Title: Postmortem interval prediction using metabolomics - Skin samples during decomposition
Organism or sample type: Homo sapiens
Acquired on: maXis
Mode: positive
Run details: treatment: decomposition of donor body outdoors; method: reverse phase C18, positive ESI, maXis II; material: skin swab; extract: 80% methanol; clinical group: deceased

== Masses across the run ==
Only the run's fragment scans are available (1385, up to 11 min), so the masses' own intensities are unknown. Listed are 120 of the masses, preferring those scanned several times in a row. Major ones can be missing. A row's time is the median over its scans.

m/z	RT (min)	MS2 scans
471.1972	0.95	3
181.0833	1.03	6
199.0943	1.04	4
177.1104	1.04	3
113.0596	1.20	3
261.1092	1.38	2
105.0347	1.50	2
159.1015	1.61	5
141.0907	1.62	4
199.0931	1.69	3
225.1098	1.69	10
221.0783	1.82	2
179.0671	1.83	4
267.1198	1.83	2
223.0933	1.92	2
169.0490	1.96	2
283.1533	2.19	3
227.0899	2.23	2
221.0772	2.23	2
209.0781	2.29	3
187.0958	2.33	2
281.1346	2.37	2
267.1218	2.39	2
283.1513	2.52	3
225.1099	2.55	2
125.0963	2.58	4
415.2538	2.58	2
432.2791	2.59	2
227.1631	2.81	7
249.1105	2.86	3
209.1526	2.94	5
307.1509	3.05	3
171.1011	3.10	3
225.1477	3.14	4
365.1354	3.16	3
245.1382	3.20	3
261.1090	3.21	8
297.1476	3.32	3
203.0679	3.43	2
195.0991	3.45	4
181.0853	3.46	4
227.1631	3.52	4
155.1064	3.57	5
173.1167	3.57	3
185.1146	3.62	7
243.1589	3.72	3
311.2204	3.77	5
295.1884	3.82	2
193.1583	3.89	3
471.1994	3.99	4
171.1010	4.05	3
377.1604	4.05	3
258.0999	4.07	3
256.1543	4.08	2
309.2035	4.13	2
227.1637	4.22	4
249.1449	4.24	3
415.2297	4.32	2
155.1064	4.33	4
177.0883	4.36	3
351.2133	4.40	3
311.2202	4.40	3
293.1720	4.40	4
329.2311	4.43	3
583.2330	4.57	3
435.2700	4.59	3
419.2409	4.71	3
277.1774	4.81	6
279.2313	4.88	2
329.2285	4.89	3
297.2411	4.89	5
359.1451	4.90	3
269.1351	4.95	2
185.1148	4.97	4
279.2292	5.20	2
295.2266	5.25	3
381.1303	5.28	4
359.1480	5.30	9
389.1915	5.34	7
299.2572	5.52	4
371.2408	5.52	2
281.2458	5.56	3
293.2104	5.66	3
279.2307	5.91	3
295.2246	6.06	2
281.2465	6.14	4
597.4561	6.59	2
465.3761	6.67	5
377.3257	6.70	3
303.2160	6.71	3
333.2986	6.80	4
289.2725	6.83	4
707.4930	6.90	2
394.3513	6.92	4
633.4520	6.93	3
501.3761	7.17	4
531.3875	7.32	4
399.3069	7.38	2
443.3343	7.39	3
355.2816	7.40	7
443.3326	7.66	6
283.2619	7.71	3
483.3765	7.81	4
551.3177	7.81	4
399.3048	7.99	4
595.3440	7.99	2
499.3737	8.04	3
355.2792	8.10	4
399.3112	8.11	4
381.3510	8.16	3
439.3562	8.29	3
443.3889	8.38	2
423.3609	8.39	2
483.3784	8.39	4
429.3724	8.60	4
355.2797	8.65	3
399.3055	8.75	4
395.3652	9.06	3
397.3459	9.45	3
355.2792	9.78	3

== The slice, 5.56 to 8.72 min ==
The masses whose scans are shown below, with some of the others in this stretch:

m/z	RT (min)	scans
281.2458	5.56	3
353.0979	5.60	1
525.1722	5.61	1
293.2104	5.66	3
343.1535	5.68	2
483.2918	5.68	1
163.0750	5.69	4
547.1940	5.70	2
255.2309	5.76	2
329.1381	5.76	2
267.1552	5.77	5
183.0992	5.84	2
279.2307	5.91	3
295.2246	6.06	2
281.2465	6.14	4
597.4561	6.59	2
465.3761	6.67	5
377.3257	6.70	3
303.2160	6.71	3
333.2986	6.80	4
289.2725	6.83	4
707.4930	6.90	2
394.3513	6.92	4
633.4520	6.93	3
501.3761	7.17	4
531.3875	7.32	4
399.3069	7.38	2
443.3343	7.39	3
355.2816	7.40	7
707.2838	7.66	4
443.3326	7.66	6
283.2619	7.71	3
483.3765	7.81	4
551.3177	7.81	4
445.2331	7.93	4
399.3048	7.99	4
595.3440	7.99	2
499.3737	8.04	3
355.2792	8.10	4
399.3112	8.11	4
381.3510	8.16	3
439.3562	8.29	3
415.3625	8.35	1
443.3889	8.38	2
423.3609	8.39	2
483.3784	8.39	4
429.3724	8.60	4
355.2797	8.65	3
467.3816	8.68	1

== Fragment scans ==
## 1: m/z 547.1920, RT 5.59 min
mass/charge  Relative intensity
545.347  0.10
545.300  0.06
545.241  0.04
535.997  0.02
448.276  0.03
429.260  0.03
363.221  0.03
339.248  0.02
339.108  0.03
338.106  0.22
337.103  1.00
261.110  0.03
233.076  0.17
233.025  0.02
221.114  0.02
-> Candidate ion formulas, none certain: C26H31N2O11+, score 0.10.

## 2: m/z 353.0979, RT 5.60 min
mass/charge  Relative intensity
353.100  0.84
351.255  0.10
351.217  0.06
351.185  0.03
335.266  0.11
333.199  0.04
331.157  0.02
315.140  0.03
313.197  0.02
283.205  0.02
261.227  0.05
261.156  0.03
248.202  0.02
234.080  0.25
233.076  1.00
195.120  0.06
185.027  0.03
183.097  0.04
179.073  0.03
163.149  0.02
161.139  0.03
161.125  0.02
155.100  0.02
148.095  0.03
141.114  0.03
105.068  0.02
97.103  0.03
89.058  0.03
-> Tentative composition C18H18NaO6+. A better scan would help confirm this. Some main peaks are unassigned, so the spectrum may be mixed.

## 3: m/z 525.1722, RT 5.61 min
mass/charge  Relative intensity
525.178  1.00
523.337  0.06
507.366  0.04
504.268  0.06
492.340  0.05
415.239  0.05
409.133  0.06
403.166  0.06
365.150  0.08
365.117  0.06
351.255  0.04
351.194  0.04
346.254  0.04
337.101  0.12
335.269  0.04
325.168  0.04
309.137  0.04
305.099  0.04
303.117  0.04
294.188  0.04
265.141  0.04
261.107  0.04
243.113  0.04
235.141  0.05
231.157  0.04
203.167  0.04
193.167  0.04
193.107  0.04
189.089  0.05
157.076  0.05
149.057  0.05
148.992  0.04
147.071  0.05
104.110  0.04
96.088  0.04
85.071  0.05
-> Ion formula C26H30NaO10+; adduct and structure open. Another ion of the same compound would help confirm this.

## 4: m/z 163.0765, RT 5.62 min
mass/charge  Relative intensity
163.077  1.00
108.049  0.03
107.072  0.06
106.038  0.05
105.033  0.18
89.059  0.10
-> Tentative composition C10H11O2+. A better scan would help confirm this.

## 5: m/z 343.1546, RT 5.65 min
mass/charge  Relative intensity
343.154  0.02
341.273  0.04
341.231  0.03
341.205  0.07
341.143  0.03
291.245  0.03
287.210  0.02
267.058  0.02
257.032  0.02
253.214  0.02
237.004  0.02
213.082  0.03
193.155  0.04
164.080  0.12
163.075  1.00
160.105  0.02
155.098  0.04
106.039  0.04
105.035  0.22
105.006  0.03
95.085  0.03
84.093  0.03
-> Tentatively Di(propylene glycol) dibenzoate, CC(COCC(C)OC(=O)c1ccccc1)OC(=O)c1ccccc1 (C20H22O5, [M+H]+). A better scan would help confirm this.
Annotated peaks: 105.035: C7H5O+; 163.075: C10H11O2+ (C10H12O3 lost); 343.154: C20H23O5+ precursor
Structure candidates for C20H22O5 [M+H]+, most likely first: Di(propylene glycol) dibenzoate, CC(COCC(C)OC(=O)c1ccccc1)OC(=O)c1ccccc1 (52%); 2-(2-benzoyloxypropoxy)propyl benzoate, CC(COC(=O)c1ccccc1)OCC(C)OC(=O)c1ccccc1 (7%); 3-(3-benzoyloxypropoxy)propyl benzoate, O=C(OCCCOCCCOC(=O)c1ccccc1)c1ccccc1 (6%); none of these (35%)

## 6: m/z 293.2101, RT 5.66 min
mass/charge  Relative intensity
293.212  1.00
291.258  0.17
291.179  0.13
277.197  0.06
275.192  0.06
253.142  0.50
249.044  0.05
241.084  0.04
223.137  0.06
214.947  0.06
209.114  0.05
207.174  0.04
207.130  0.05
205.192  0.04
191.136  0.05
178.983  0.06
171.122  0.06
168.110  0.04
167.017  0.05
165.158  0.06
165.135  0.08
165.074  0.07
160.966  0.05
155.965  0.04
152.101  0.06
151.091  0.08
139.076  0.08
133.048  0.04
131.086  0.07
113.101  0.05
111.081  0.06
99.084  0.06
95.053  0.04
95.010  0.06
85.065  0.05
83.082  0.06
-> Tentative composition C18H29O3+. A better scan would help confirm this.

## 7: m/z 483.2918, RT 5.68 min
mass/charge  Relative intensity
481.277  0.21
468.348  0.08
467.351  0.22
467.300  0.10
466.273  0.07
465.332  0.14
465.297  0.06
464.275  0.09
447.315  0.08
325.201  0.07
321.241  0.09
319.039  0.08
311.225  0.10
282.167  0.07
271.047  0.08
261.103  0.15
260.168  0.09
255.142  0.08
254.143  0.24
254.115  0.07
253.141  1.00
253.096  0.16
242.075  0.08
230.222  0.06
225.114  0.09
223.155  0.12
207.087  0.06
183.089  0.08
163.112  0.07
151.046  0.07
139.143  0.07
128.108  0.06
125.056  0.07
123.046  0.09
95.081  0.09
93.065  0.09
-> Tentative composition C24H44NaO8+. A better scan would help confirm this.

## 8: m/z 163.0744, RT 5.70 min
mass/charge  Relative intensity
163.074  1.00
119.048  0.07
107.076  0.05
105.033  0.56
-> C10H11O2+; most likely C10H10O2 as [M+H]+. No structure assigned.
Annotated peaks: 105.033: C7H5O+ (C3H6O lost); 119.048: C8H7O+ (C2H4O lost); 163.074: C10H11O2+ precursor
Structure candidates for C10H10O2 [M+H]+, most likely first: Benzoylacetone, CC(=O)CC(=O)c1ccccc1 (25%); Allyl benzoate, C=CCOC(=O)c1ccccc1 (8%); 1-(7-methoxycyclohepta-1,3,4,6-tetraen-1-yl)ethanone, COC1=CC=C=CC=C1C(C)=O (7%); none of these (60%)

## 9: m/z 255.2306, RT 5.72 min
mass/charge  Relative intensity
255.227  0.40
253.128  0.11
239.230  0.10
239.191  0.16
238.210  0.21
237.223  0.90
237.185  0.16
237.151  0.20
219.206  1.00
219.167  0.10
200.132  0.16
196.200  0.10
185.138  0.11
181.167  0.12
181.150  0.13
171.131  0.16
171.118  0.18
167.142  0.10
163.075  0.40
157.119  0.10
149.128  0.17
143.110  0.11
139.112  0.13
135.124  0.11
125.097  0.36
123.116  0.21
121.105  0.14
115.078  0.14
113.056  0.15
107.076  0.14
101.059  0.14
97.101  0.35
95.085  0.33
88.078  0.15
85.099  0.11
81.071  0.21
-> Ion formula C16H31O2+; adduct and structure open.

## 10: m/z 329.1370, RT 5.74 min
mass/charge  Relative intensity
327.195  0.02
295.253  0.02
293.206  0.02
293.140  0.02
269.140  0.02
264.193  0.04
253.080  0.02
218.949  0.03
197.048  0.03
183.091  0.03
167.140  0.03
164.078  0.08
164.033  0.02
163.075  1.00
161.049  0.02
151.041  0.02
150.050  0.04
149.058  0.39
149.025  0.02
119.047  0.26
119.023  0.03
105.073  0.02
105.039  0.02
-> Tentatively 2-(2-benzoyloxyethoxy)ethyl 4-methylbenzoate, Cc1ccc(C(=O)OCCOCCOC(=O)c2ccccc2)cc1 (C19H20O5, [M+H]+). Likely class: Benzene and substituted derivatives.
Annotated peaks: 119.047: C8H7O+; 149.058: C9H9O2+ (C10H12O3 lost); 163.075: C10H11O2+ (C9H10O3 lost)
Structure candidates for C19H20O5 [M+H]+, most likely first: 2-(2-benzoyloxyethoxy)ethyl 4-methylbenzoate, Cc1ccc(C(=O)OCCOCCOC(=O)c2ccccc2)cc1 (58%); none of these (42%)

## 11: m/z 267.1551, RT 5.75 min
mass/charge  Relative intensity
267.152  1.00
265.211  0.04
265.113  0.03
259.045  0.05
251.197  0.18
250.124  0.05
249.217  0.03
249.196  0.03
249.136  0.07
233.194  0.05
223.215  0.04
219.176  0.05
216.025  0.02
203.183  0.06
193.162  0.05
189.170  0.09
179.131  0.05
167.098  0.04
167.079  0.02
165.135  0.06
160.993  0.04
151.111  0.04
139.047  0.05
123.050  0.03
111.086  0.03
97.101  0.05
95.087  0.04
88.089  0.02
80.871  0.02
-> Fragments with one fitting formula: 97.101 C7H13+, 95.087 C7H11+.

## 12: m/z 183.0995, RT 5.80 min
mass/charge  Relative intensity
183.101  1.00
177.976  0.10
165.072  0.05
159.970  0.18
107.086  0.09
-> Tentative composition C10H15O3+. May be an in-source fragment.

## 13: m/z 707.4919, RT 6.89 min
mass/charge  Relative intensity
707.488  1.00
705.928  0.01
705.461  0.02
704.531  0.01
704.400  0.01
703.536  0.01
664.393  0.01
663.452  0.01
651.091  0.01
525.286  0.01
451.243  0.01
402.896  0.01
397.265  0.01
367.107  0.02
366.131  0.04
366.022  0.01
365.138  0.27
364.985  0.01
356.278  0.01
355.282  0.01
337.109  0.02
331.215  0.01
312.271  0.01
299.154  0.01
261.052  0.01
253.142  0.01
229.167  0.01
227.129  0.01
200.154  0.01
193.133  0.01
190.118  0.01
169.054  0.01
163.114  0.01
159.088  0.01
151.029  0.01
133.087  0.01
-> Tentative composition C35H72NaO12+. Another ion of the same compound would help confirm this.

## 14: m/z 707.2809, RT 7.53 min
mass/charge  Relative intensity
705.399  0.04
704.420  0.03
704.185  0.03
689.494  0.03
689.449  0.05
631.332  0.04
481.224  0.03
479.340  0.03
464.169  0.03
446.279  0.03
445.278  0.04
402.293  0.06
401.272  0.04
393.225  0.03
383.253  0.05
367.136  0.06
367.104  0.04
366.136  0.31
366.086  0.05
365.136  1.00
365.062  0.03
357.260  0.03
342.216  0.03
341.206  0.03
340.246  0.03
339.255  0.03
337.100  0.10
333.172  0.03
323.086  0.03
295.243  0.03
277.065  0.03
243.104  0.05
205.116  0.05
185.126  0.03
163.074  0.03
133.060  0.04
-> Tentative composition C40H44NaO10+. Another ion of the same compound would help confirm this.
Annotated peaks: 243.104: C15H15O3+

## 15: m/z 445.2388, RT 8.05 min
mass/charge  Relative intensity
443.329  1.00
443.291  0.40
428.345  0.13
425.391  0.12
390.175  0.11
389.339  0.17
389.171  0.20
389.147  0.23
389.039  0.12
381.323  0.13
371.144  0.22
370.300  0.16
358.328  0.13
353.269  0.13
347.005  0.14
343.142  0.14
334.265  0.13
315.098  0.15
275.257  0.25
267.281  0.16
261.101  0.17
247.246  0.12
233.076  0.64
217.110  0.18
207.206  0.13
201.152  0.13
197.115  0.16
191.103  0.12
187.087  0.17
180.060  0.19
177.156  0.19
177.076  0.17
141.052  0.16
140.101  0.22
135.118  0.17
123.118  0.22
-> Fragments with one fitting formula: 135.118 C10H15+, 123.118 C9H15+.

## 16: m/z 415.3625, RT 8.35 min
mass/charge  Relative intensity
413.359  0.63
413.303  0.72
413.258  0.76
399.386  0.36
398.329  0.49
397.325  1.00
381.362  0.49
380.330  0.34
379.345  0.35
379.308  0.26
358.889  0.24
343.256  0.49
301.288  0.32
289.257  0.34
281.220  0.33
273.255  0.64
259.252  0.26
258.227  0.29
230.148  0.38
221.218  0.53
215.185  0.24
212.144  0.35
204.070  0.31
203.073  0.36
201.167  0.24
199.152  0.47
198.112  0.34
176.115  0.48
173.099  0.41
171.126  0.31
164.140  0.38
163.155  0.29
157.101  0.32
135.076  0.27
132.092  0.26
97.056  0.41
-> Losses from the precursor: 2 H2O to 379.345. Fragments with one fitting formula: 163.155 C6H19N4O+.

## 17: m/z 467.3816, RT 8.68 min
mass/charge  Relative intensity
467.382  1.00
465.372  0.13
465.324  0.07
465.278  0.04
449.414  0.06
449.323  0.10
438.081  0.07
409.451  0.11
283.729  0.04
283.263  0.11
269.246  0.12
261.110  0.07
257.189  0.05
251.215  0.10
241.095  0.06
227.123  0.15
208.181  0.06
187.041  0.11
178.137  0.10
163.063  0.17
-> Tentative composition C30H52NaO2+. Another ion of the same compound would help confirm this.

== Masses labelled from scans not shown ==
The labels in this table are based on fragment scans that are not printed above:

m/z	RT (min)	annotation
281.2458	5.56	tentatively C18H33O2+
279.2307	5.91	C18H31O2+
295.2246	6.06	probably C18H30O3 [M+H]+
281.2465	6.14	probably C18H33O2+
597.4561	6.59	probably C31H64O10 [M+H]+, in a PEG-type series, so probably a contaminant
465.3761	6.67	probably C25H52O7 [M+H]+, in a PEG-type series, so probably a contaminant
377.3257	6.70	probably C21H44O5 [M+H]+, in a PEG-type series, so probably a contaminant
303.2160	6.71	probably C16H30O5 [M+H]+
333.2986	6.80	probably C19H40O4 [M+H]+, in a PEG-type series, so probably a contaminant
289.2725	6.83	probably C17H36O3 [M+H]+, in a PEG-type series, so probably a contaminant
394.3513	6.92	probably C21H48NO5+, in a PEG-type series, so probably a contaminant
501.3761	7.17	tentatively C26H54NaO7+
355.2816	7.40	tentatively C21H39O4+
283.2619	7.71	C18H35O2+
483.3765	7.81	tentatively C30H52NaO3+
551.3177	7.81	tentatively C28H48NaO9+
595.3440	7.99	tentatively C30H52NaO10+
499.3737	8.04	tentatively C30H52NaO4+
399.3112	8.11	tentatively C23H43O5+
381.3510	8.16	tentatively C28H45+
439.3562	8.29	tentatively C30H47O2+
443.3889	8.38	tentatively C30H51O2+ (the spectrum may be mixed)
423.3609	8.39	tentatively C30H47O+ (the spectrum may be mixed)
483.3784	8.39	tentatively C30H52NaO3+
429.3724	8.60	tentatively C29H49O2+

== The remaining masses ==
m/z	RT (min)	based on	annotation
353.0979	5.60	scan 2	tentatively C18H18NaO6+ (the spectrum may be mixed)
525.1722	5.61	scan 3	probably C26H30NaO10+
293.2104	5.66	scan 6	tentatively C18H29O3+
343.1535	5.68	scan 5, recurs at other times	tentatively Di(propylene glycol) dibenzoate, C20H22O5 [M+H]+, usually a lab contaminant (perhaps background, or a peak's tail)
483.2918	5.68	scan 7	tentatively C24H44NaO8+
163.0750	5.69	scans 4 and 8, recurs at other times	probably C10H10O2 [M+H]+ (perhaps background, or a peak's tail)
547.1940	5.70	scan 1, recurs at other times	no label (perhaps background, or a peak's tail)
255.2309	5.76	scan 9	probably C16H31O2+
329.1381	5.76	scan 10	tentatively 2-(2-benzoyloxyethoxy)ethyl 4-methylbenzoate, C19H20O5 [M+H]+, usually a lab contaminant
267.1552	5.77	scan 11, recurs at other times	no label (perhaps background, or a peak's tail)
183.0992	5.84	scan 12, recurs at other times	tentatively C10H15O3+ (perhaps background, or a peak's tail)
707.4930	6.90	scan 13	tentatively C35H72NaO12+
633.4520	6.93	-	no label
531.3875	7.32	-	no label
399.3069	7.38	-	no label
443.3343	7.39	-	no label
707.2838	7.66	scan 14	tentatively C40H44NaO10+
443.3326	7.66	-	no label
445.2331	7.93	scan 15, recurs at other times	no label (perhaps background, or a peak's tail)
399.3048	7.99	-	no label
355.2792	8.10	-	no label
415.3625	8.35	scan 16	no label
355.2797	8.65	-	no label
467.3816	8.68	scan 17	tentatively C30H52NaO2+